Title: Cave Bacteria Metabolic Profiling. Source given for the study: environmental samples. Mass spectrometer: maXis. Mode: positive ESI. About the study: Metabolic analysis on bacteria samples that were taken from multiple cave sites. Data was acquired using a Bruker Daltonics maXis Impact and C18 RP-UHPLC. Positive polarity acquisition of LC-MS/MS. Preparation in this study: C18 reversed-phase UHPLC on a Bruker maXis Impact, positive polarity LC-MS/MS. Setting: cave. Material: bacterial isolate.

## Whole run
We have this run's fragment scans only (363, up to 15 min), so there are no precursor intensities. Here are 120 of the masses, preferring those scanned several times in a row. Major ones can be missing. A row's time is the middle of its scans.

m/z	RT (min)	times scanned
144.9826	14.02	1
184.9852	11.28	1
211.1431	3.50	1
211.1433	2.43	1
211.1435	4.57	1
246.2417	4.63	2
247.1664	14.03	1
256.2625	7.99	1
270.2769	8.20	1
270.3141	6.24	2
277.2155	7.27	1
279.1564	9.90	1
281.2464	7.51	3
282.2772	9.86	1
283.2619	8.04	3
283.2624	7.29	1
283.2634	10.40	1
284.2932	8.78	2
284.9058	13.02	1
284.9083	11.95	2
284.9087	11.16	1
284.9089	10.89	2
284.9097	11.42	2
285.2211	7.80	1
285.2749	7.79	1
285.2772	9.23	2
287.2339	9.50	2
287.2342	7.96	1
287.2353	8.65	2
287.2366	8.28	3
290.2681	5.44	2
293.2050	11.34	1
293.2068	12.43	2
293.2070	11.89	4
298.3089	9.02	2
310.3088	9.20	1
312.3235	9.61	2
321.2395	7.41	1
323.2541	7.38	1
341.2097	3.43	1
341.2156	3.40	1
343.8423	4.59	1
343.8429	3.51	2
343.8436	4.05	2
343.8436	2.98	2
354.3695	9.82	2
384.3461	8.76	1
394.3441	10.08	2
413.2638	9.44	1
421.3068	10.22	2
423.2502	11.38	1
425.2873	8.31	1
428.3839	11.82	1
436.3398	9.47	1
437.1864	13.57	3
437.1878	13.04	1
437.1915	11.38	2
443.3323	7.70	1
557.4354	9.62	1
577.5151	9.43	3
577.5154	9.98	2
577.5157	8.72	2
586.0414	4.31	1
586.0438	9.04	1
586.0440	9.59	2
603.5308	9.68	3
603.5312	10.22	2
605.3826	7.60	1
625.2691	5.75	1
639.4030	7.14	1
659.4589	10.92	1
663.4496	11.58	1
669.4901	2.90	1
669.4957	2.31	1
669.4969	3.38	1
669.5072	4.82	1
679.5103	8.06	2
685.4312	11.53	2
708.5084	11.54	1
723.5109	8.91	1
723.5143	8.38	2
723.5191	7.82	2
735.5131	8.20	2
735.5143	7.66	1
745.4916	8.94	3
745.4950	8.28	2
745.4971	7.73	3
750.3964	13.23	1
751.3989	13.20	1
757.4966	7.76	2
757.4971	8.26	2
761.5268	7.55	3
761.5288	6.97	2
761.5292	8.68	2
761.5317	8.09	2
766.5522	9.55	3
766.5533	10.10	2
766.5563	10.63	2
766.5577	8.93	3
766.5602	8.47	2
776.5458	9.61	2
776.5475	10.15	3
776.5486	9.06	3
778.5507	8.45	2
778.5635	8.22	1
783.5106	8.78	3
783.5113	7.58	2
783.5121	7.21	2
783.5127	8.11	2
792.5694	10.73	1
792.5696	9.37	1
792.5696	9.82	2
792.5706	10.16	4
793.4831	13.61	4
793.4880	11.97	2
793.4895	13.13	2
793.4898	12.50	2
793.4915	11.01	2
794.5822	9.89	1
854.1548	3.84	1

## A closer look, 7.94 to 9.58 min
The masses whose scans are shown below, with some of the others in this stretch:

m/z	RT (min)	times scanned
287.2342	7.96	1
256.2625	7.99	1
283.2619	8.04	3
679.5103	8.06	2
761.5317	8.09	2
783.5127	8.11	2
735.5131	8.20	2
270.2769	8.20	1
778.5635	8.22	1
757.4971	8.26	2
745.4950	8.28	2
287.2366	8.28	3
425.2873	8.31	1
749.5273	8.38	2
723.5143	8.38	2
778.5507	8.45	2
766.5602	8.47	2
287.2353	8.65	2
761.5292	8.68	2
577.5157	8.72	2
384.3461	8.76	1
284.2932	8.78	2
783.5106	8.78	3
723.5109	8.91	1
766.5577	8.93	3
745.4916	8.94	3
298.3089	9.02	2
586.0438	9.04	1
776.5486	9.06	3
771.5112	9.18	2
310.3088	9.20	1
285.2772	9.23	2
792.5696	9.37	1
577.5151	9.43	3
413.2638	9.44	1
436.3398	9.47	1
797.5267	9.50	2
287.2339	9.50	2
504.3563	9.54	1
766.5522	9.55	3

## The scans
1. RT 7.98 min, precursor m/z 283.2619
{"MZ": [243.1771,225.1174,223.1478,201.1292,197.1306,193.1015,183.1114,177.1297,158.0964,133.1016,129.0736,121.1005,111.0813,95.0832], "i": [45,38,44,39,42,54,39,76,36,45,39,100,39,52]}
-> The ion is C18H35O2+. This scan alone may not settle the call. Much of the strong signal is not assigned to this ion.

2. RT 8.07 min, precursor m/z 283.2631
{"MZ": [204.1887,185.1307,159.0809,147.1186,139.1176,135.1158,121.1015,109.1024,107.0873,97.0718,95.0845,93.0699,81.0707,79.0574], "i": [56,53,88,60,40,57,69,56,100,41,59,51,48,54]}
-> Ion formula probably C18H35O2+. Much of the strong signal is not assigned to this ion.

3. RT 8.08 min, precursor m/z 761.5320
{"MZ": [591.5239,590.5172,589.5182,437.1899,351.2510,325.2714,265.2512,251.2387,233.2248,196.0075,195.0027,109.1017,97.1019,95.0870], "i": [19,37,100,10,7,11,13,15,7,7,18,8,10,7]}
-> Likely formula C41H77O10P ([M+H]+, ion C41H78O10P+). Confidence 0.95.
Peak formulas, by exact mass: 95.0870 = C7H11+ | 97.1019 = C7H13+ | 109.1017 = C8H13+ | 233.2248 = C17H29+ | 251.2387 = C17H31O+ | 265.2512 = C18H33O+ | 325.2714 = C20H37O3+ | 351.2510 = C21H35O4+ | 437.1899 = C19H34O9P+

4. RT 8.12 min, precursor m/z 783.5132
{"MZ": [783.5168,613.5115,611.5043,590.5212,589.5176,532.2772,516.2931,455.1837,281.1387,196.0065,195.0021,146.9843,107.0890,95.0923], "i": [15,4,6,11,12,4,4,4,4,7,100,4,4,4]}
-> Comes out with scan 3, and the two masses fit one molecule, C41H77O10P, as [M+H]+ there and [M+Na]+ here. So this ion is probably C41H77NaO10P+.
Peak formulas, by exact mass: 195.0021 = C3H9NaO6P+ | 783.5168 = C41H77NaO10P+ precursor

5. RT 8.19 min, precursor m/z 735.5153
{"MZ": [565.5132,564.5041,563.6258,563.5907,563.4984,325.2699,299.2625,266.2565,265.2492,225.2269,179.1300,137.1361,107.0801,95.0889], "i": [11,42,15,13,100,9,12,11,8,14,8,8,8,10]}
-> Ion formula probably C39H76O10P+.
Peak formulas, by exact mass: 179.1300 = C8H19O4+

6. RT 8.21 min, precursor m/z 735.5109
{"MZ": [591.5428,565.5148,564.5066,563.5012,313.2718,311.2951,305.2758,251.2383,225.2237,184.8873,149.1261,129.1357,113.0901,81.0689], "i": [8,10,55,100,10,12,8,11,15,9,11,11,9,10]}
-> Ion formula probably C39H76O10P+.
Peak formulas, by exact mass: 81.0689 = C6H9+ | 225.2237 = C15H29O+ | 251.2383 = C17H31O+ | 311.2951 = C20H39O2+ | 313.2718 = C19H37O3+

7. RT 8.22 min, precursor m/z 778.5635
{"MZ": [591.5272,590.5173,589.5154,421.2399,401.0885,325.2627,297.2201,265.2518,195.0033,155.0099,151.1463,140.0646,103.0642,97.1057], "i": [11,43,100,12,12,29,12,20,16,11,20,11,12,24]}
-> Ion formula probably C41H81NO10P+. Confidence 0.74.
Peak formulas, by exact mass: 155.0099 = C3H8O5P+ | 195.0033 = C5H8O6P+ | 265.2518 = C18H33O+

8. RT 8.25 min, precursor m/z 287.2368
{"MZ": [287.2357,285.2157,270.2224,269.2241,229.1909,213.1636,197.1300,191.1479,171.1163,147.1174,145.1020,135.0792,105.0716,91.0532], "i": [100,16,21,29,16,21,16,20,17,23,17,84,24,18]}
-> The ion is C20H31O+.

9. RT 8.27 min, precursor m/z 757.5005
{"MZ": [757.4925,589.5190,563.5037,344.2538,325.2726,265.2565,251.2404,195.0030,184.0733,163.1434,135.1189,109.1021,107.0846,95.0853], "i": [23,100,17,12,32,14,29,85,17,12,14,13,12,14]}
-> Ion formula probably C39H75NaO10P+. Confidence 0.64.
Peak formulas, by exact mass: 95.0853 = C7H11+ | 109.1021 = C8H13+ | 195.0030 = C3H9NaO6P+ | 757.4925 = C39H75NaO10P+ precursor

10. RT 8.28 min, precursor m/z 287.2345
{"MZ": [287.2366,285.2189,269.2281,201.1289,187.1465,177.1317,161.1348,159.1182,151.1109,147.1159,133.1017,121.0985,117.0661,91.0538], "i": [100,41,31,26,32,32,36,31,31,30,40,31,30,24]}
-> Ion formula probably C20H31O+.

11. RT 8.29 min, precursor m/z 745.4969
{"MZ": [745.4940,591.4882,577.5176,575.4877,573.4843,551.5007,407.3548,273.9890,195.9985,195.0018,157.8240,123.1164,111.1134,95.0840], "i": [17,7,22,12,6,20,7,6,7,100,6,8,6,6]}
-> Likely formula C38H75O10P ([M+Na]+, ion C38H75NaO10P+). Confidence 0.74.
Peak formulas, by exact mass: 407.3548 = C26H47O3+ | 745.4940 = C38H75NaO10P+ precursor

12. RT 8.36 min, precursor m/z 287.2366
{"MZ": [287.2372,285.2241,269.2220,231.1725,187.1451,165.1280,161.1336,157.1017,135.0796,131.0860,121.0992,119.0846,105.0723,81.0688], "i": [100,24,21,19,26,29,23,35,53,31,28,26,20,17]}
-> The ion is C20H31O+. Confidence 0.99.
Peak formulas, by exact mass: 81.0688 = C6H9+ | 119.0846 = C9H11+ | 131.0860 = C10H11+ | 135.0796 = C9H11O+ | 157.1017 = C12H13+ | 161.1336 = C12H17+ | 165.1280 = C11H17O+ | 231.1725 = C16H23O+ (C4H8 lost) | 287.2372 = C20H31O+ precursor

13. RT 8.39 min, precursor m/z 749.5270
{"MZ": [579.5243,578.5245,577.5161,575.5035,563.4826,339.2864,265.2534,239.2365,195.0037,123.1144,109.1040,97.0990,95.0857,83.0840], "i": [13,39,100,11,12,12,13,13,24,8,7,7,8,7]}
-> Likely formula C40H77O10P ([M+H]+, ion C40H78O10P+). Confidence 0.93. Likely class: Glycerophospholipids.
Peak formulas, by exact mass: 83.0840 = C6H11+ | 95.0857 = C7H11+ | 195.0037 = C5H8O6P+ | 239.2365 = C16H31O+ | 265.2534 = C18H33O+ | 339.2864 = C21H39O3+ | 575.5035 = C37H67O4+

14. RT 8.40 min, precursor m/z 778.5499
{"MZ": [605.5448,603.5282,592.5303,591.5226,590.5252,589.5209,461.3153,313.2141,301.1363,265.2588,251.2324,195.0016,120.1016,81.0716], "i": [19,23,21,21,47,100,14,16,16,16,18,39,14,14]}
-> Low-mass fragments fit 120.1016 C5H14NO2+, 81.0716 C6H9+.

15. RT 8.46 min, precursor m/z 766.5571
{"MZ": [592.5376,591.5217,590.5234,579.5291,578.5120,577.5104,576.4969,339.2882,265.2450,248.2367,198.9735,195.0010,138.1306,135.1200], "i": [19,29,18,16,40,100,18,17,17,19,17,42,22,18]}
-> Ion formula probably C40H81NO10P+. Confidence 0.74.
Peak formulas, by exact mass: 248.2367 = C17H30N+ | 339.2882 = C21H39O3+ | 590.5234 = C34H73NO4P+ | 592.5376 = C34H75NO4P+

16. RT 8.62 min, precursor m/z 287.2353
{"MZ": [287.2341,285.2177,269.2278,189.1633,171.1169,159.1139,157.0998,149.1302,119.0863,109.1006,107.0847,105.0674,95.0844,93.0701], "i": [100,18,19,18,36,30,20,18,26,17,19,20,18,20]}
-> The ion is C20H31O+. Confidence 0.97.
Peak formulas, by exact mass: 93.0701 = C7H9+ | 95.0844 = C7H11+ | 107.0847 = C8H11+ | 109.1006 = C8H13+ | 119.0863 = C9H11+ | 157.0998 = C12H13+ | 171.1169 = C13H15+ | 189.1633 = C14H21+ (C6H10O lost) | 269.2278 = C20H29+ (H2O lost) | 287.2341 = C20H31O+ precursor

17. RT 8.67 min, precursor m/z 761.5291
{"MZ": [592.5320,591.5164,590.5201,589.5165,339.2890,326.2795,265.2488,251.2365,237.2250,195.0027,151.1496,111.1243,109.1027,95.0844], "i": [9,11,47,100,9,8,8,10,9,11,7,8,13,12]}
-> Likely formula C41H77O10P ([M+H]+, ion C41H78O10P+). Confidence 0.93.
Peak formulas, by exact mass: 95.0844 = C7H11+ | 109.1027 = C8H13+ | 151.1496 = C11H19+ | 251.2365 = C17H31O+ | 339.2890 = C21H39O3+

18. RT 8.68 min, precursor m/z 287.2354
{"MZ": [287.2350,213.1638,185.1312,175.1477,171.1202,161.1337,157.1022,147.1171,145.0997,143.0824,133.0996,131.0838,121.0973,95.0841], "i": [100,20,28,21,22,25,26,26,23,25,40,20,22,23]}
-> The ion is C20H31O+. Confidence 0.95.
Peak formulas, by exact mass: 95.0841 = C7H11+ | 131.0838 = C10H11+ | 133.0996 = C10H13+ | 145.0997 = C11H13+ | 147.1171 = C11H15+ | 157.1022 = C12H13+ | 161.1337 = C12H17+ | 175.1477 = C13H19+ | 185.1312 = C14H17+ | 213.1638 = C16H21+ (C4H10O lost) | 287.2350 = C20H31O+ precursor

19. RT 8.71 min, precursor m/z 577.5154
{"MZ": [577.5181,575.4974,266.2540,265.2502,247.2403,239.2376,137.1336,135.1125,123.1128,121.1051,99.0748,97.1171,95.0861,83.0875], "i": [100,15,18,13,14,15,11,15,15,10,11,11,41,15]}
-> Ion formula probably C37H69O4+. This scan alone may not settle the call.

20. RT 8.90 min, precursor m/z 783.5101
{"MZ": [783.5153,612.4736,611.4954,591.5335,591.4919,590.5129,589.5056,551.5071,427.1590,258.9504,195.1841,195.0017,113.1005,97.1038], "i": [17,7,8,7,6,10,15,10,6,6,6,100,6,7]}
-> Likely formula C41H77O10P ([M+Na]+, ion C41H77NaO10P+). Confidence 0.74.

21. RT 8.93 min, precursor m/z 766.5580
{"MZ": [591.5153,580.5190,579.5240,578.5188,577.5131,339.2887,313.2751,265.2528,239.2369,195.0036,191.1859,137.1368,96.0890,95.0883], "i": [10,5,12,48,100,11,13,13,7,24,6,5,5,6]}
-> Fragments are those of a phosphatidylglycerol (or its isomer BMP). Mass fits PG 34:1, C40H77O10P, as [M+NH4]+.
Peak formulas, by exact mass: 195.0036 = C5H8O6P+ | 239.2369 = C16H31O+ | 265.2528 = C18H33O+ | 313.2751 = C19H37O3+ | 339.2887 = C21H39O3+

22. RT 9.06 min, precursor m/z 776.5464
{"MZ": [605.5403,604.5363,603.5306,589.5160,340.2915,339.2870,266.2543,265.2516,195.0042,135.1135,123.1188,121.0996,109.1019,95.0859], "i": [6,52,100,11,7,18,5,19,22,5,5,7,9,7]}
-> Low-mass fragments fit 123.1188 C9H15+, 109.1019 C8H13+.

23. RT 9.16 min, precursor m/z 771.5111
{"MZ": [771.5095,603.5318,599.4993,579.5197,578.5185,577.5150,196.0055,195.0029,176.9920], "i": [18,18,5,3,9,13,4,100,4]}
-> Likely formula C40H77O10P ([M+Na]+, ion C40H77NaO10P+). Confidence 0.94.
Peak formulas, by exact mass: 176.9920 = C3H7NaO5P+ | 195.0029 = C3H9NaO6P+ | 771.5095 = C40H77NaO10P+ precursor

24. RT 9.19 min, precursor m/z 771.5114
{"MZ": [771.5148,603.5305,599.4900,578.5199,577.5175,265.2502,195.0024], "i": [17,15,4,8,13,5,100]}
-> Likely formula C40H77O10P ([M+Na]+, ion C40H77NaO10P+). Confidence 0.95.
Peak formulas, by exact mass: 195.0024 = C3H9NaO6P+ | 771.5148 = C40H77NaO10P+ precursor

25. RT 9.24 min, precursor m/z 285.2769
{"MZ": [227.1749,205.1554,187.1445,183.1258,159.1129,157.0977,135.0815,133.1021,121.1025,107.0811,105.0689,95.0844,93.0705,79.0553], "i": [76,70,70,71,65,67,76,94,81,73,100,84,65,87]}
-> Ion formula probably C18H37O2+. This scan alone may not settle the call. Much of the strong signal is not assigned to this ion.

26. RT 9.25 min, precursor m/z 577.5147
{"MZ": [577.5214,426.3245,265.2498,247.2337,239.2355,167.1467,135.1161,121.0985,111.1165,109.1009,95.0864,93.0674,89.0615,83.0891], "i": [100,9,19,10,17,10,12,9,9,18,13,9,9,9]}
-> Ion formula probably C37H69O4+. This scan alone may not settle the call.

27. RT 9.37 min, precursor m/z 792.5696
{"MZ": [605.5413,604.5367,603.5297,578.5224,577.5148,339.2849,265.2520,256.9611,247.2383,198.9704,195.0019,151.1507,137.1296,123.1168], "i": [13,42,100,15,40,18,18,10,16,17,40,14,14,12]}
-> Ion formula probably C42H83NO10P+.
Peak formulas, by exact mass: 123.1168 = C9H15+ | 265.2520 = C18H33O+ | 578.5224 = C33H73NO4P+

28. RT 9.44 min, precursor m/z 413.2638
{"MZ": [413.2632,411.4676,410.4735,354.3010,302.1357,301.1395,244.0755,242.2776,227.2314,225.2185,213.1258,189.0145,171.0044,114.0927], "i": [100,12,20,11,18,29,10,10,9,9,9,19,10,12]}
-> The ion is C24H38NaO4+. This scan alone may not settle the call.

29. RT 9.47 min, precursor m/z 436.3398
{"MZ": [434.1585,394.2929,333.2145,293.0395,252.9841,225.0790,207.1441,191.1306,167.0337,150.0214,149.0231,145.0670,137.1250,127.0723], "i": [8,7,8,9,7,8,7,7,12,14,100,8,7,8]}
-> Ion formula probably C26H46NO4+. This scan alone may not settle the call. Confidence 0.83.
Candidates for C26H42O4 [M+NH4]+, with the chance of each: Diisononyl phthalate, CC(C)CCCCCCOC(=O)c1ccccc1C(=O)OCCCCCCC(C)C, p=17% | Dinonyl phthalate, CCCCCCCCCOC(=O)c1ccccc1C(=O)OCCCCCCCCC, p=6% | Octyl decyl phthalate, CCCCCCCCCCOC(=O)c1ccccc1C(=O)OCCCCCCCC, p=5% | something else, p=72%
Peak formulas, by exact mass: 149.0231 = C8H5O3+ | 167.0337 = C8H7O4+ | 394.2929 = C23H40NO4+ (C3H6 lost)

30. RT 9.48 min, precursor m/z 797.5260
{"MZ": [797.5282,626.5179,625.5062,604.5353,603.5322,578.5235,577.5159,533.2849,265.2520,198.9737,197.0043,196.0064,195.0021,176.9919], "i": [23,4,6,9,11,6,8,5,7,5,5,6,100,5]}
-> Likely formula C42H79O10P ([M+Na]+, ion C42H79NaO10P+). Confidence 0.78. Likely class: Glycerophospholipids.
Peak formulas, by exact mass: 176.9919 = C3H7NaO5P+ | 195.0021 = C3H9NaO6P+ | 797.5282 = C42H79NaO10P+ precursor

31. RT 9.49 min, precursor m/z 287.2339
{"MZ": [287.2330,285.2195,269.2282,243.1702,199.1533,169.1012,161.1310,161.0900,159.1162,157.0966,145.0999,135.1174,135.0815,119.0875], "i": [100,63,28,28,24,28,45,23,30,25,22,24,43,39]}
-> Ranked ion formulas (unconfirmed): C15H31N2O3+ 0.21; C20H31O+ 0.12.

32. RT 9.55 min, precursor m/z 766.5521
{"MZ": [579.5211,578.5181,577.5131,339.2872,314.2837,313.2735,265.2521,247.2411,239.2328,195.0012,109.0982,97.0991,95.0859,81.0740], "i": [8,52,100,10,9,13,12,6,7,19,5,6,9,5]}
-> The ion is C40H81NO10P+. Confidence 0.99.
Peak formulas, by exact mass: 95.0859 = C7H11+ | 247.2411 = C18H31+ | 265.2521 = C18H33O+ | 313.2735 = C19H37O3+ | 314.2837 = C22H36N+ | 339.2872 = C21H39O3+ | 578.5181 = C36H68NO4+

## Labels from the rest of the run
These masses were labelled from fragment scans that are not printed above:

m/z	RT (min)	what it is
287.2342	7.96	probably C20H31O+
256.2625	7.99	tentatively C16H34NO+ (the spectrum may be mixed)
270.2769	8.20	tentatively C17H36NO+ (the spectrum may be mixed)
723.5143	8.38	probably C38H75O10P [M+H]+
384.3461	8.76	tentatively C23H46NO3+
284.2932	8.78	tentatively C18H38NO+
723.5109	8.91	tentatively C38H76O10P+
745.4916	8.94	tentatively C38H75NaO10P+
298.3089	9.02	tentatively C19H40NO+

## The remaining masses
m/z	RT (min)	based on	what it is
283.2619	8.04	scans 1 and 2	probably C18H35O2+ (the spectrum may be mixed)
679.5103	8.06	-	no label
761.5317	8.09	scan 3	probably C41H77O10P [M+H]+
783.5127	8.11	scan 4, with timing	probably [M+Na]+ of the molecule that gives 761.5317 (C41H77O10P)
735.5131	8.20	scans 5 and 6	tentatively C39H76O10P+
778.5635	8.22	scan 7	tentatively C41H81NO10P+
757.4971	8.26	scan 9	tentatively C39H75NaO10P+
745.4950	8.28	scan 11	probably C38H75O10P [M+Na]+
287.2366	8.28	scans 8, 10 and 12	probably C20H31O+
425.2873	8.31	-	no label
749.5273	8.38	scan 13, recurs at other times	probably C40H77O10P [M+H]+ (perhaps background, or a peak's tail)
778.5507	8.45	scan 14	no label
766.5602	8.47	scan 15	tentatively C40H81NO10P+
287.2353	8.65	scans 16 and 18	C20H31O+
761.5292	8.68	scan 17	probably C41H77O10P [M+H]+
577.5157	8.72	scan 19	tentatively C37H69O4+
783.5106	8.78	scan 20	probably C41H77O10P [M+Na]+
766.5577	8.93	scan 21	PG 34:1 or its isomer BMP, C40H77O10P [M+NH4]+
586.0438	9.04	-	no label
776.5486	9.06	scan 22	no label
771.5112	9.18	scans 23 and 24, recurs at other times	probably C40H77O10P [M+Na]+ (perhaps background, or a peak's tail)
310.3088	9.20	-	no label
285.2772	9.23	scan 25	tentatively C18H37O2+ (the spectrum may be mixed)
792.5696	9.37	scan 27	tentatively C42H83NO10P+
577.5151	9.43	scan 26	tentatively C37H69O4+
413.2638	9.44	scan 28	probably C24H38NaO4+
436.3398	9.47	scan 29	tentatively C26H46NO4+
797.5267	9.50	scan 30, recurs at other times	probably C42H79O10P [M+Na]+ (perhaps background, or a peak's tail)
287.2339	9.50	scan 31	no label
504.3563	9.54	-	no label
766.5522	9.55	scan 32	C40H81NO10P+

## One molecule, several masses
- At 8.09 min, 2 masses probably come from one molecule, C41H77O10P: 761.5317 [M+H]+ and 783.5127 [M+Na]+.